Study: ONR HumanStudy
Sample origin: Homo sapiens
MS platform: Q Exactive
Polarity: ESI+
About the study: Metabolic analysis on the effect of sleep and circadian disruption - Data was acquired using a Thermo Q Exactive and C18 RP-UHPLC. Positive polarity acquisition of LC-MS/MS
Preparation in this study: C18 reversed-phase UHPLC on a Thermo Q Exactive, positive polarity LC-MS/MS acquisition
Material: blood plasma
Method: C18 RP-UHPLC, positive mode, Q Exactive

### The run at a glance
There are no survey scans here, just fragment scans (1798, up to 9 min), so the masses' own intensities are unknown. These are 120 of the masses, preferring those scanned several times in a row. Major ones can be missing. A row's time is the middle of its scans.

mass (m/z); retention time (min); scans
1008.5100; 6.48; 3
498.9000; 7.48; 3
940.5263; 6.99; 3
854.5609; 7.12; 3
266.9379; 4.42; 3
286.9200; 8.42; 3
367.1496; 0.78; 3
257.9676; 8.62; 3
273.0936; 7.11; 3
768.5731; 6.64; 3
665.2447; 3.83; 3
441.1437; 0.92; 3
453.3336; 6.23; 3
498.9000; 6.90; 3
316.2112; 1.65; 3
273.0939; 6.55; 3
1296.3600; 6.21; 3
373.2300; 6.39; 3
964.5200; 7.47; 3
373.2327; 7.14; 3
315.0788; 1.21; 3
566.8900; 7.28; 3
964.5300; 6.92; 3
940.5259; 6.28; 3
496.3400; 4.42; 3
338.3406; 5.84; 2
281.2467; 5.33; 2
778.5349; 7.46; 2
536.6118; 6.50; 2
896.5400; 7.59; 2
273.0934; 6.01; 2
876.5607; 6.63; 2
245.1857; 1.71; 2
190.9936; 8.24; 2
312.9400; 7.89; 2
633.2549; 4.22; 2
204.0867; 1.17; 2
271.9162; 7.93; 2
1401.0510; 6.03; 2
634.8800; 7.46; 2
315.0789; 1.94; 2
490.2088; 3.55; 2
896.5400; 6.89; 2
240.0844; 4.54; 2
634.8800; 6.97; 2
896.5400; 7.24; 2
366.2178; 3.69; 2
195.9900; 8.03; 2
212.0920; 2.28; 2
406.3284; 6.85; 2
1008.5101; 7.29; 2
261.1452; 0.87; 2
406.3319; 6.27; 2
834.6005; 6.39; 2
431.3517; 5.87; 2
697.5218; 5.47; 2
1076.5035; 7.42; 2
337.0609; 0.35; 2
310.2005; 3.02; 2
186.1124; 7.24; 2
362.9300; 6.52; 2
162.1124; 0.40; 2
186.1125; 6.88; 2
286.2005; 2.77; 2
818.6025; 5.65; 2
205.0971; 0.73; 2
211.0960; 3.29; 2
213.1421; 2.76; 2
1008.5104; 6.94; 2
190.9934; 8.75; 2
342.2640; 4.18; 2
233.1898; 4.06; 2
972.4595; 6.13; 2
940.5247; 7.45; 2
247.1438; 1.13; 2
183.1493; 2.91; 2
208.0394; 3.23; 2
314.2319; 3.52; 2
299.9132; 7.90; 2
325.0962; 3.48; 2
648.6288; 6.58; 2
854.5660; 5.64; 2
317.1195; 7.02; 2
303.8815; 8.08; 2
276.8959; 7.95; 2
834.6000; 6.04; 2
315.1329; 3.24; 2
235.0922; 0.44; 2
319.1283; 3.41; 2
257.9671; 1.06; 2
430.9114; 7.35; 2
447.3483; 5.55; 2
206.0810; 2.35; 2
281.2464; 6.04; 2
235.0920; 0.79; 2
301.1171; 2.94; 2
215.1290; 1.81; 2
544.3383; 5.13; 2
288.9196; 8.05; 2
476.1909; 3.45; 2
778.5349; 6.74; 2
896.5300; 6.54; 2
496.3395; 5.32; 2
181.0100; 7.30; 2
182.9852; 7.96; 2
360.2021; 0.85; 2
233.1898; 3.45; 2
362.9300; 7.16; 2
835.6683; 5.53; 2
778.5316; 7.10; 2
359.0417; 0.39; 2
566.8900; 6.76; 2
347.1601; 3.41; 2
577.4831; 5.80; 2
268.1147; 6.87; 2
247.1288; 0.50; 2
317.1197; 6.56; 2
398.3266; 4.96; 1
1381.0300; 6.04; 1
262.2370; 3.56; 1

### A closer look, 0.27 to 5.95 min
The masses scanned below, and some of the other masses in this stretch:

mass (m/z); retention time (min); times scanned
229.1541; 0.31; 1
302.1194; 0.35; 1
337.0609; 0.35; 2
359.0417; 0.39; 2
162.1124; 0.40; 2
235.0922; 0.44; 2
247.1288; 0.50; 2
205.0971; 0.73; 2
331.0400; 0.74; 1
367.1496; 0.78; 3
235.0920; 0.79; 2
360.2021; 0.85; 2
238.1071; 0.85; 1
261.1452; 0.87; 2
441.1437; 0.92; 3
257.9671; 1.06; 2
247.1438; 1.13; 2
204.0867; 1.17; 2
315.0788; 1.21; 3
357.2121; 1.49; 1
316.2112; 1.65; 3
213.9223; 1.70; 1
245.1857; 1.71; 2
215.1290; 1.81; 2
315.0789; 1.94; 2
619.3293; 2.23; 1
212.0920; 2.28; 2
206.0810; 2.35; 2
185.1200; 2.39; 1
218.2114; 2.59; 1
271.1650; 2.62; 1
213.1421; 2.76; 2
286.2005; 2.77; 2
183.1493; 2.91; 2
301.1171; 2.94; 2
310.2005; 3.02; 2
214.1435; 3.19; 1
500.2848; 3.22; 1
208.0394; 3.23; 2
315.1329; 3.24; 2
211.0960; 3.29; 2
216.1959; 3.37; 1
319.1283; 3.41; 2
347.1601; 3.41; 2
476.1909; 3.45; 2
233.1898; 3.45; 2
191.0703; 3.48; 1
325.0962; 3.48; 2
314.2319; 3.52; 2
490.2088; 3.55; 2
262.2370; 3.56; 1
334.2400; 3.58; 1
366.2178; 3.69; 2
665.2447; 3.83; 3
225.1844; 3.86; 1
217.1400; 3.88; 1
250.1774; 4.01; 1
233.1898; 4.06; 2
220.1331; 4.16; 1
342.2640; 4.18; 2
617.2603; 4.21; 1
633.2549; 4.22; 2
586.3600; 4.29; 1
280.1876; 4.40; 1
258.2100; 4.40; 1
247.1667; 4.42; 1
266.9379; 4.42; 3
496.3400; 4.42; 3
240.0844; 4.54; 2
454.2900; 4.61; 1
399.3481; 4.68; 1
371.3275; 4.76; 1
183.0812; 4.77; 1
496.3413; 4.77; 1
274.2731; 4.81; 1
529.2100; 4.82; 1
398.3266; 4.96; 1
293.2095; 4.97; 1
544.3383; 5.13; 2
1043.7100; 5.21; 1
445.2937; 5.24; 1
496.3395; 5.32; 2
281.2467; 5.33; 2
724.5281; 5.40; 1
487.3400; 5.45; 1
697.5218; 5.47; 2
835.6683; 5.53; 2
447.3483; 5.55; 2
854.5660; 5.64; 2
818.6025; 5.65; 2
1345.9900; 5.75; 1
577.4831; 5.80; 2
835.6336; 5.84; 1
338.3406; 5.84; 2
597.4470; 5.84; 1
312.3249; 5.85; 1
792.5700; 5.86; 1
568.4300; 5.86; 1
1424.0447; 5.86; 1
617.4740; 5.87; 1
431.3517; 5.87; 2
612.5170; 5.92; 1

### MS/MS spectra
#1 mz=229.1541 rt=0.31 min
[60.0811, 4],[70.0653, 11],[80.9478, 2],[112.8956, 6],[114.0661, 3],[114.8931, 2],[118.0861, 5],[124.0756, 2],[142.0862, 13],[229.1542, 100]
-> Composition C11H21N2O3+; not identified further. (p = 0.99). Likely class: Carboxylic acids and derivatives.
Peaks: 60.0811 C3H10N+; 70.0653 C4H8N+; 118.0861 C5H12NO2+; 124.0756 C7H10NO+; 142.0862 C7H12NO2+ (C4H9NO lost); 229.1542 C11H21N2O3+ precursor
Candidates, with the chance of each: Tmap, CC(C(=O)N1CCCC1C(=O)[O-])[N+](C)(C)C as [M]+: 24%; C[N+](C)(C)CC(=O)N1CCCCC1C(=O)O as [M]+ (in silico): 4%; C[N+](C)(C)CCC(=O)N1CCCC1C(=O)O as [M]+ (in silico): 3%; none of these: 69%

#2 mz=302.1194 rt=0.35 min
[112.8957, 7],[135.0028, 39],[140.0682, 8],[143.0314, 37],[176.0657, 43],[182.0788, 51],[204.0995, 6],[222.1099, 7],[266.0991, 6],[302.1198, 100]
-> Likely formula C11H21NO7 ([M+Na]+, ion C11H21NNaO7+). (p = 0.95).
Peaks: 140.0682 C5H11NNaO2+; 143.0314 C4H8NaO4+; 182.0788 C7H13NNaO3+; 222.1099 C10H17NNaO3+ (CH4O4 lost); 302.1198 C11H21NNaO7+ precursor

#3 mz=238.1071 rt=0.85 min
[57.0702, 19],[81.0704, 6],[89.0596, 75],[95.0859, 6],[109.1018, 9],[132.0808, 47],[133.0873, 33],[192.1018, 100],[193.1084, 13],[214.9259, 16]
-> Likely formula C12H15NO4 ([M+H]+, ion C12H16NO4+). (p = 0.94).
Peaks: 57.0702 C4H9+; 81.0704 C6H9+; 89.0596 C4H9O2+; 95.0859 C7H11+; 109.1018 C8H13+; 132.0808 C9H10N+; 192.1018 C11H14NO2+ (CH2O2 lost)

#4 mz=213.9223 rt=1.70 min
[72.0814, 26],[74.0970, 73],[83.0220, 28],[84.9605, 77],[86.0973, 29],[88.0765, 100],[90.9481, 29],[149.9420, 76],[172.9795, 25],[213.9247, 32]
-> Likely inorganic or metal-containing ion. A better scan would help confirm this. (p = 0.78)

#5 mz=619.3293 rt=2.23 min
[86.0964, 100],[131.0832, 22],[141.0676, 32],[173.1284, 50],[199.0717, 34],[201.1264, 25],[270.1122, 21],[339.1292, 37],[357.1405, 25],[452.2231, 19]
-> Likely formula C26H46N6O11 ([M+H]+, ion C26H47N6O11+). (p = 0.94).
Peaks: 86.0964 C5H12N+; 173.1284 C8H17N2O2+; 201.1264 C14H17O+; 270.1122 C16H16NO3+; 452.2231 C18H34N3O10+

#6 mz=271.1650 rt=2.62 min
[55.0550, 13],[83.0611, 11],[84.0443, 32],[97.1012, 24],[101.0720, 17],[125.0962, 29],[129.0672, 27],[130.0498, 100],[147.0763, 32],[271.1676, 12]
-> Lipid FA 8:1 amide of glutamine (C13H22N2O4, [M+H]+), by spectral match. Class: N-acyl amide.
Peaks: 55.0550 C4H7+; 83.0611 C4H7N2+; 84.0443 C4H6NO+; 97.1012 C7H13+; 125.0962 C8H13O+; 130.0498 C5H8NO3+; 147.0763 C5H11N2O3+; 271.1676 C13H23N2O4+ precursor

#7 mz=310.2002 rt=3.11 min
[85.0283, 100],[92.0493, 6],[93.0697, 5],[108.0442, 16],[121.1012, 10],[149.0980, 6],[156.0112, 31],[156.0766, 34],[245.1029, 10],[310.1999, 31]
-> A weak lead: CAR 10:3, C17H27NO4, [M+H]+. A better scan would help confirm this. (p = 0.57).
Peaks: 85.0283 C4H5O2+; 92.0493 C6H6N+; 93.0697 C7H9+; 108.0442 C6H6NO+; 121.1012 C9H13+; 310.1999 C17H28NO4+ precursor

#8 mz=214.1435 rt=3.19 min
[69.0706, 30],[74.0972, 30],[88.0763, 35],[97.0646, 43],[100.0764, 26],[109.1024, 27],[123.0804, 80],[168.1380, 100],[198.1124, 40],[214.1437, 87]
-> Likely formula C11H19NO3 ([M+H]+, ion C11H20NO3+). (p = 0.77).
Peaks: 69.0706 C5H9+; 74.0972 C4H12N+; 88.0763 C4H10NO+; 97.0646 C6H9O+; 100.0764 C5H10NO+; 123.0804 C8H11O+ (C3H9NO2 lost); 168.1380 C10H18NO+ (CH2O2 lost); 198.1124 C10H16NO3+ (CH4 lost); 214.1437 C11H20NO3+ precursor
Candidates for C11H19NO3 [M+H]+, with the chance of each: 2-(hex-2-enoylamino)-3-methylbutanoic acid, CCCC=CC(=O)NC(C(=O)O)C(C)C (in silico): 12%; none of these: 88%

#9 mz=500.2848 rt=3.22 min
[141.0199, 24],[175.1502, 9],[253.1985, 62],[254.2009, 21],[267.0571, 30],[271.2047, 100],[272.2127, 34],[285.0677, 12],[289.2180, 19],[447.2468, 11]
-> Composition C25H42NO9+; not identified further. (p = 0.90). Likely class: Steroids and steroid derivatives.
Peaks: 271.2047 C19H27O+; 272.2127 C19H28O+•; 447.2468 C21H37NO9+•

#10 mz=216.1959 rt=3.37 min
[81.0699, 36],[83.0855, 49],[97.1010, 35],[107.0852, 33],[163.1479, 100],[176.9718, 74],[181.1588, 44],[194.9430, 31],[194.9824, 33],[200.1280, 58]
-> Composition C12H26NO2+; not identified further. (p = 1.00).
Peaks: 81.0699 C6H9+; 83.0855 C6H11+; 97.1010 C7H13+; 107.0852 C8H11+; 163.1479 C12H19+ (2 H2O + NH3 lost); 181.1588 C12H21O+ (H2O + NH3 lost)

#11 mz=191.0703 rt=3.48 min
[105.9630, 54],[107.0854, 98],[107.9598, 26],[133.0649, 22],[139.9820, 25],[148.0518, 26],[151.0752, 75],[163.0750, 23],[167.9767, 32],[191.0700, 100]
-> Composition C11H11O3+; not identified further. (p = 0.90).
Peaks: 107.0854 C8H11+ (C3O3 lost); 133.0649 C9H9O+ (C2H2O2 lost); 148.0518 C9H8O2+•; 163.0750 C10H11O2+ (CO lost); 191.0700 C11H11O3+ precursor

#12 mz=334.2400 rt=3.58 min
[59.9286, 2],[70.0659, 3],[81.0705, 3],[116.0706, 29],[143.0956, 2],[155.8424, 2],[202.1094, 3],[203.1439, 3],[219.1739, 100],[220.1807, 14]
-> Likely formula C20H31NO3 ([M+H]+, ion C20H32NO3+). (p = 1.00). Likely class: Carboxylic acids and derivatives.
Peaks: 116.0706 C5H10NO2+; 219.1739 C15H23O+
Candidates for C20H31NO3 [M+H]+, with the chance of each: CC(C)(C)c1cc(CN2CCCC2C(=O)O)cc(C(C)(C)C)c1O (in silico): 22%; none of these: 78%

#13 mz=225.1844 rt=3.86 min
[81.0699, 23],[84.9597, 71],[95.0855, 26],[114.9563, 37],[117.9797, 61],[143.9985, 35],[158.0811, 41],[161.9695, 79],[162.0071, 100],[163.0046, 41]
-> Ion formula probably C14H25O2+. Another ion of the same compound would help confirm this. Some main peaks are unassigned, so the spectrum may be mixed.

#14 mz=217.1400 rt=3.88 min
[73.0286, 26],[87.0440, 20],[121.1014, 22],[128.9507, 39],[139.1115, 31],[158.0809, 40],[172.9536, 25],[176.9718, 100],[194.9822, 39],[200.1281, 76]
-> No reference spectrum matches. No confident formula.

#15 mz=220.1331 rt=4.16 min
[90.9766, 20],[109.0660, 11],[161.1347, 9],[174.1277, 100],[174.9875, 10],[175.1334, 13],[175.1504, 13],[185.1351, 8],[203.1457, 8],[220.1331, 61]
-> Likely formula C13H17NO2 ([M+H]+, ion C13H18NO2+). (p = 0.98).
Peaks: 174.1277 C12H16N+ (CH2O2 lost); 220.1331 C13H18NO2+ precursor
Candidates for C13H17NO2 [M+H]+, with the chance of each: Pethidinic acid, CN1CCC(C(=O)O)(c2ccccc2)CC1: 14%; none of these: 86%

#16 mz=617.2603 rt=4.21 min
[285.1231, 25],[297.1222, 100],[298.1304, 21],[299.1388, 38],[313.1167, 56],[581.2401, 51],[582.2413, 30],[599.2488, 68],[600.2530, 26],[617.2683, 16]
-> Formula C32H31F3N8O2 ([M+H]+), rings plus double bonds: 20. No structure assigned.
Peaks: 285.1231 C9H14FN8O2+; 298.1304 C15H16N5O2+; 299.1388 C10H16FN8O2+; 581.2401 C32H28F3N8+ (2 H2O lost); 582.2413 C32H30F2N7O2+ (H2FN lost); 599.2488 C32H30F3N8O+ (H2O lost)

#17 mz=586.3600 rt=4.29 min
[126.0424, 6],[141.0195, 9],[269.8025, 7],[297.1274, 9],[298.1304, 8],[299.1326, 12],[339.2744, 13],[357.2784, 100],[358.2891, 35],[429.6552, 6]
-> Likely formula C30H48O10 ([M+NH4]+, ion C30H52NO10+). (p = 0.95). Likely class: Steroids and steroid derivatives.
Peaks: 297.1274 C22H17O+; 299.1326 C11H23O9+; 357.2784 C24H37O2+
Candidates for C30H48O10 [M+NH4]+, with the chance of each: chenodeoxycholoyl-24-O-(beta-glucuronate), CC(CCC(=O)OC1OC(C(=O)O)C(O)C(O)C1O)C1CCC2C3C(O)CC4CC(O)CCC4(C)C3CCC12C: 21%; hyodeoxycholate 6-O-(beta-glucuronate), CC(CCC(=O)O)C1CCC2C3CC(OC4OC(C(=O)O)C(O)C(O)C4O)C4CC(O)CCC4(C)C3CCC12C: 9%; deoxycholic acid 3-glucuronide, CC(CCC(=O)O)C1CCC2C3CCC4CC(OC5OC(C(=O)O)C(O)C(O)C5O)CCC4(C)C3CC(O)C12C: 7%; deoxycholoyl-24-O-(beta-glucuronate), CC(CCC(=O)OC1OC(C(=O)O)C(O)C(O)C1O)C1CCC2C3CCC4CC(O)CCC4(C)C3CC(O)C12C: 6%; CC(CCC(=O)O)C1CCC2C3C(O)CC4CC(OC5OC(C(=O)O)C(O)C(O)C5O)CCC4(C)C3CCC12C: 5%; none of these: 52%

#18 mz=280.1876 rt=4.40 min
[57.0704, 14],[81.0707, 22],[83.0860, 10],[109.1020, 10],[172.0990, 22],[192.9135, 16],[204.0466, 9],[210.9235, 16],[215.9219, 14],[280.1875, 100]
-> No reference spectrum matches. No confident formula. Small ions: 109.1020 C8H13+, 83.0860 C6H11+, 81.0707 C6H9+, 57.0704 C4H9+.

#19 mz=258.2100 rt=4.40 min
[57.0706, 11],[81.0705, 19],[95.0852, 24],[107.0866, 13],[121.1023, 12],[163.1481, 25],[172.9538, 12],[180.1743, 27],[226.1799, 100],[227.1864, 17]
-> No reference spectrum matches. No confident formula. Small ions: 57.0706 C4H9+.

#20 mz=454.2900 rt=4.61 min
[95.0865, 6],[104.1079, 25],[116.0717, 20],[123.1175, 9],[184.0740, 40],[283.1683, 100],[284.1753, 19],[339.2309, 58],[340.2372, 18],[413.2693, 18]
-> [M+H]+ of LPC 13:0, C21H44NO7P (rule-based lipid annotation).
Peaks: 123.1175 C9H15+; 184.0740 C5H15NO4P+; 283.1683 C12H28O5P+; 339.2309 C16H36O5P+

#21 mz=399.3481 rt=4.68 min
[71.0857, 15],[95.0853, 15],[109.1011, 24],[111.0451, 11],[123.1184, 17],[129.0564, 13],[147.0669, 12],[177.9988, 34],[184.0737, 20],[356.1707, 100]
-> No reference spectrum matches. No confident formula. Small ions: 109.1011 C8H13+, 95.0853 C7H11+, 71.0857 C5H11+.

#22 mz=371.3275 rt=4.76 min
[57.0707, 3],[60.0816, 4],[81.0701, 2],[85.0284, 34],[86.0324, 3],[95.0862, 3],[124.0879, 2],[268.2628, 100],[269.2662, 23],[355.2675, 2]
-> Composition C21H43N2O3+; not identified further. (p = 1.00). Likely class: Carboxylic acids and derivatives.
Peaks: 85.0284 C4H5O2+; 268.2628 C17H34NO+

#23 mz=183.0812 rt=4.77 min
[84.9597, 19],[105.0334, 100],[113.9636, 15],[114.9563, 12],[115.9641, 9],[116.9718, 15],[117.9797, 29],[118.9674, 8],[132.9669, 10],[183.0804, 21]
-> Likely Benzophenone, O=C(c1ccccc1)c1ccccc1 (C13H10O, [M+H]+).

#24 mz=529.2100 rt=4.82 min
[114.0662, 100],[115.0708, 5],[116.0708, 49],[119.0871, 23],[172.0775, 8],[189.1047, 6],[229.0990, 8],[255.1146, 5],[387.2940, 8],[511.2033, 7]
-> Level 4: C24H26F2N8O4 | [M+H]+.
Peaks: 114.0662 C4H8N3O+; 116.0708 C5H10NO2+; 119.0871 C6H12FO+; 511.2033 C24H25F2N8O3+ (H2O lost)

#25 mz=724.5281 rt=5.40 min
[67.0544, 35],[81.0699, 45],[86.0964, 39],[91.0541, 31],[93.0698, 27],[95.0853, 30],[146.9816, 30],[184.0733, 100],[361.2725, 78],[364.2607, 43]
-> Composition C41H75NO7P+; not identified further. (p = 0.99). Likely class: Glycerophospholipids.
Peaks: 67.0544 C5H7+; 81.0699 C6H9+; 86.0964 C5H12N+; 91.0541 C7H7+; 93.0698 C7H9+; 95.0853 C7H11+; 184.0733 C5H15NO4P+; 361.2725 C23H37O3+; 364.2607 C18H39NO4P+

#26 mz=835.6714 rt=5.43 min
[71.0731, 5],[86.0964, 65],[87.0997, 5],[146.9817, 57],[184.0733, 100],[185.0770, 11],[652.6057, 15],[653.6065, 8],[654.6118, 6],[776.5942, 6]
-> Composition C47H93N2NaO6P+; not identified further. (p = 0.98). Likely class: Sphingolipids.
Peaks: 86.0964 C5H12N+; 146.9817 C2H5NaO4P+; 776.5942 C44H84NNaO6P+ (C3H9N lost)

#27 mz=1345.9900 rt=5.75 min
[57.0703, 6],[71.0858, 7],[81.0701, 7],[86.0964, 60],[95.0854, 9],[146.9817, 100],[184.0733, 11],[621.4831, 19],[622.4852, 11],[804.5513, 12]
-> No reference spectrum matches. No confident formula. Small ions: 95.0854 C7H11+, 86.0964 C5H12N+, 81.0701 C6H9+, 71.0858 C5H11+, 57.0703 C4H9+.

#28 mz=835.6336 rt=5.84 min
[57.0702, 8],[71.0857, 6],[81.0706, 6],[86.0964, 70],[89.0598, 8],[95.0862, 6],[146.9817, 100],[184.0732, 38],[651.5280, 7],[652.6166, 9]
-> Ion formula probably C48H88N2O7P+. Another ion of the same compound would help confirm this. (p = 0.70).
Peaks: 57.0702 C4H9+; 71.0857 C5H11+; 81.0706 C6H9+; 86.0964 C5H12N+; 95.0862 C7H11+; 184.0732 C5H15NO4P+

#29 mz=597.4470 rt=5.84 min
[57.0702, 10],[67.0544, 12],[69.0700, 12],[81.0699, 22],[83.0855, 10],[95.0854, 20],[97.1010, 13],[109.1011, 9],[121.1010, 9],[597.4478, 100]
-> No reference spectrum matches. Ranked ion formulas (unconfirmed): C33H61N2O7+, score 0.20. Small ions: 121.1010 C9H13+, 109.1011 C8H13+, 97.1010 C7H13+, 95.0854 C7H11+, 83.0855 C6H11+, 81.0699 C6H9+, 69.0700 C5H9+, 67.0544 C5H7+, 57.0702 C4H9+.

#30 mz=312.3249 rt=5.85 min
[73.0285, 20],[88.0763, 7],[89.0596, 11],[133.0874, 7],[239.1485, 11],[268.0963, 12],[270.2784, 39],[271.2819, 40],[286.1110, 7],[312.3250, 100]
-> Ion formula probably C20H42NO+.

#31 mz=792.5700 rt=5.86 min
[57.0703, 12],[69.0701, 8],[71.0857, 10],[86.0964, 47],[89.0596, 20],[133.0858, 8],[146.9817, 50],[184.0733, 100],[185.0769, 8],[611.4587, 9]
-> Likely the lipid PC 34:1;O2 (C42H82NO10P, [M+H]+). A better scan would help confirm this. (p = 0.83).
Peaks: 57.0703 C4H9+; 69.0701 C5H9+; 71.0857 C5H11+; 86.0964 C5H12N+; 184.0733 C5H15NO4P+

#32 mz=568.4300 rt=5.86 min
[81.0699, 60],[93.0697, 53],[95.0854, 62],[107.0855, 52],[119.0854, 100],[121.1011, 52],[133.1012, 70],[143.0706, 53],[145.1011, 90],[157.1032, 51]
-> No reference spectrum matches. Ranked ion formulas (unconfirmed): C31H58N3O6+, score 0.15. Small ions: 145.1011 C11H13+, 143.0706 C7H11O3+, 133.1012 C10H13+, 121.1011 C9H13+, 119.0854 C9H11+, 107.0855 C8H11+, 95.0854 C7H11+, 93.0697 C7H9+, 81.0699 C6H9+.

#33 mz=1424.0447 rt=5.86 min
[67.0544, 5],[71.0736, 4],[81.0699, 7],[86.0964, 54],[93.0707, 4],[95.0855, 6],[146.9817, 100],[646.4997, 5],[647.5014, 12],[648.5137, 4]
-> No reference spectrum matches. No confident formula. Small ions: 95.0855 C7H11+, 86.0964 C5H12N+, 81.0699 C6H9+, 67.0544 C5H7+.

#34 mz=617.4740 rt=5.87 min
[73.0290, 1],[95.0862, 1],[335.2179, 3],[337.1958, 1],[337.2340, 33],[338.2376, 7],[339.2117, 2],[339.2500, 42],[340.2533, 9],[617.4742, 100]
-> Ion formula probably C36H66NaO6+. (p = 0.68).
Peaks: 335.2179 C18H32NaO4+; 337.2340 C18H34NaO4+; 339.2500 C18H36NaO4+; 617.4742 C36H66NaO6+ precursor

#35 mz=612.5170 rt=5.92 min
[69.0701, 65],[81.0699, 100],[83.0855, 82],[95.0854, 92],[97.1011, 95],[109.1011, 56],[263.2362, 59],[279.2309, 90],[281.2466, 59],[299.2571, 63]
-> Likely the lipid FA 36:3;O4 (C36H66O6, [M+NH4]+). (p = 0.80).
Peaks: 69.0701 C5H9+; 81.0699 C6H9+; 83.0855 C6H11+; 95.0854 C7H11+; 97.1011 C7H13+; 109.1011 C8H13+; 263.2362 C18H31O+; 279.2309 C18H31O2+; 281.2466 C18H33O2+; 299.2571 C18H35O3+

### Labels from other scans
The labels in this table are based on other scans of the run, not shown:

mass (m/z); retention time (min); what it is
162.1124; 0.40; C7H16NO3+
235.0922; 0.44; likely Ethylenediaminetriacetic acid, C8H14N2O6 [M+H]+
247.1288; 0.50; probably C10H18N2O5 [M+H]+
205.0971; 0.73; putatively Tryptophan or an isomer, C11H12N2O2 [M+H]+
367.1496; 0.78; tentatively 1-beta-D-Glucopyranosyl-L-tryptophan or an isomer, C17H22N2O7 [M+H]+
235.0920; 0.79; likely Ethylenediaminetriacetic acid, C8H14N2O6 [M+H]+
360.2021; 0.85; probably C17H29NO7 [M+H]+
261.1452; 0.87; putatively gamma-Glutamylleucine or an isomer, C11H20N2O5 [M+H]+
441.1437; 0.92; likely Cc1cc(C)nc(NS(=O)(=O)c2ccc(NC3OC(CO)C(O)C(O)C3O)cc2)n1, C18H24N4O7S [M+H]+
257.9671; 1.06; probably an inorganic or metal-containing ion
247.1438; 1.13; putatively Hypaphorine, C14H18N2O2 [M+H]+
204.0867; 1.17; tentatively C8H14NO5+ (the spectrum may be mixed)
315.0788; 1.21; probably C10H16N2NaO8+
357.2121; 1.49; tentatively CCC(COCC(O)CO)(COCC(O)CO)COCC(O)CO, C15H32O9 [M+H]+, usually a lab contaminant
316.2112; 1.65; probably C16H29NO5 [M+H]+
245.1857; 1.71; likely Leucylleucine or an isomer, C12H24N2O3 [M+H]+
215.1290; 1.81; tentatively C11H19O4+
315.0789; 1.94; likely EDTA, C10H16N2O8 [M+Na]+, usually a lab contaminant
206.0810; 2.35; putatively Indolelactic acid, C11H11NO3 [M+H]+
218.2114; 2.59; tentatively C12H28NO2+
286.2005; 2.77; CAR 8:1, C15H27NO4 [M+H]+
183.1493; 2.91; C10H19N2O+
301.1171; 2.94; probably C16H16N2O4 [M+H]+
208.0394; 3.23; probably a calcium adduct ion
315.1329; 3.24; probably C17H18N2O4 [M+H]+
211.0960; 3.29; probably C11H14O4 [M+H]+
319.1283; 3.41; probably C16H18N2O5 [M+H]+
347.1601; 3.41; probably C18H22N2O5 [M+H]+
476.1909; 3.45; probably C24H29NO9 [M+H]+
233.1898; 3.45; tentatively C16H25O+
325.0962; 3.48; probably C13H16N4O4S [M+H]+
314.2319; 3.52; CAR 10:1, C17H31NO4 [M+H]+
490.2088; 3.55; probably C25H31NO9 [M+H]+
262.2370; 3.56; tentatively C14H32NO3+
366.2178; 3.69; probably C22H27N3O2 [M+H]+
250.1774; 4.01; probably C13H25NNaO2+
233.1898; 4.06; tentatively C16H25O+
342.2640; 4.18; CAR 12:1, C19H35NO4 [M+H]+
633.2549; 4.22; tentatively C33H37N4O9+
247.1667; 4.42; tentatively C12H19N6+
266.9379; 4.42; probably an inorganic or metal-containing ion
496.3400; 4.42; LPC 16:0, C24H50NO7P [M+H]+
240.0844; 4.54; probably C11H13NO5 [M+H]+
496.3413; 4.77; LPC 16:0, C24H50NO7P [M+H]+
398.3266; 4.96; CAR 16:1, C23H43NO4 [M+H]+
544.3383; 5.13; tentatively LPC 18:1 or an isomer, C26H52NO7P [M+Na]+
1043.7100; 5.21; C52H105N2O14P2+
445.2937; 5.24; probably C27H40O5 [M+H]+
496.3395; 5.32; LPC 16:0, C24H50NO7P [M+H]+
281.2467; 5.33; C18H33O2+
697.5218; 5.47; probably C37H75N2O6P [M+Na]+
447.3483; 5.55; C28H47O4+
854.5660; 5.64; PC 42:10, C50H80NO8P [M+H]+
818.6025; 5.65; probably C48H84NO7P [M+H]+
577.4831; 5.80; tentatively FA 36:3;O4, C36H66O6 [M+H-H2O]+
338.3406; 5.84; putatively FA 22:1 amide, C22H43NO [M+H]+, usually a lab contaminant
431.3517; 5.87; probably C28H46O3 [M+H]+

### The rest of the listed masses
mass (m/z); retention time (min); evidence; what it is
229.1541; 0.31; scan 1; C11H21N2O3+
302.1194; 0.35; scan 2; probably C11H21NO7 [M+Na]+
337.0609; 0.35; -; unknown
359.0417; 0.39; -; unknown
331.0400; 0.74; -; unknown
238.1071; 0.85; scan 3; probably C12H15NO4 [M+H]+
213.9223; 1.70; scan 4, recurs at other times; probably an inorganic or metal-containing ion (perhaps background, or a peak's tail)
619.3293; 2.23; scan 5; probably C26H46N6O11 [M+H]+
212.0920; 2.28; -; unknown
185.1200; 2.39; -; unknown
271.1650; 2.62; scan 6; putatively FA 8:1 amide of glutamine, C13H22N2O4 [M+H]+
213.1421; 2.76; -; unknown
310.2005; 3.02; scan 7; tentatively CAR 10:3, C17H27NO4 [M+H]+
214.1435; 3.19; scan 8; probably C11H19NO3 [M+H]+
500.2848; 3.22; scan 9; C25H42NO9+
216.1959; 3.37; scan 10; C12H26NO2+
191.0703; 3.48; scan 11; C11H11O3+
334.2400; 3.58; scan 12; probably C20H31NO3 [M+H]+
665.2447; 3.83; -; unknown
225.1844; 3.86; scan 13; tentatively C14H25O2+ (the spectrum may be mixed)
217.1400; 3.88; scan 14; unknown
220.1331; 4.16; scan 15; probably C13H17NO2 [M+H]+
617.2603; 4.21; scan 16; probably C32H31F3N8O2 [M+H]+
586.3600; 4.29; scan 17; probably C30H48O10 [M+NH4]+
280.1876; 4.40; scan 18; unknown
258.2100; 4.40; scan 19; unknown
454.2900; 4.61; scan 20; LPC 13:0, C21H44NO7P [M+H]+
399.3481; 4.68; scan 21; unknown
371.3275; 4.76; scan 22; C21H43N2O3+
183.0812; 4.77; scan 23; likely Benzophenone, C13H10O [M+H]+, usually a lab contaminant
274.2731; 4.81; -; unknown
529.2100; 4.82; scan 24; probably C24H26F2N8O4 [M+H]+
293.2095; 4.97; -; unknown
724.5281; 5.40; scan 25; C41H75NO7P+
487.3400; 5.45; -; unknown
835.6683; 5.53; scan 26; C47H93N2NaO6P+
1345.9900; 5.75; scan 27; unknown
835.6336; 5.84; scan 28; tentatively C48H88N2O7P+
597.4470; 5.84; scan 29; unknown
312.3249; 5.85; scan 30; tentatively C20H42NO+
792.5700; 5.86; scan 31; likely PC 34:1;O2, C42H82NO10P [M+H]+
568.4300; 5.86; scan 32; unknown
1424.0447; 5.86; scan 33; unknown
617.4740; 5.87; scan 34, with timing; probably [M+Na]+ of the molecule that gives 612.5170 (likely FA 36:3;O4)
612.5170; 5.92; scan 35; likely FA 36:3;O4, C36H66O6 [M+NH4]+

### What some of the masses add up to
- At 5.92 min, 2 masses probably come from one molecule, likely FA 36:3;O4 (C36H66O6): 612.5170 [M+NH4]+ and 617.4740 [M+Na]+.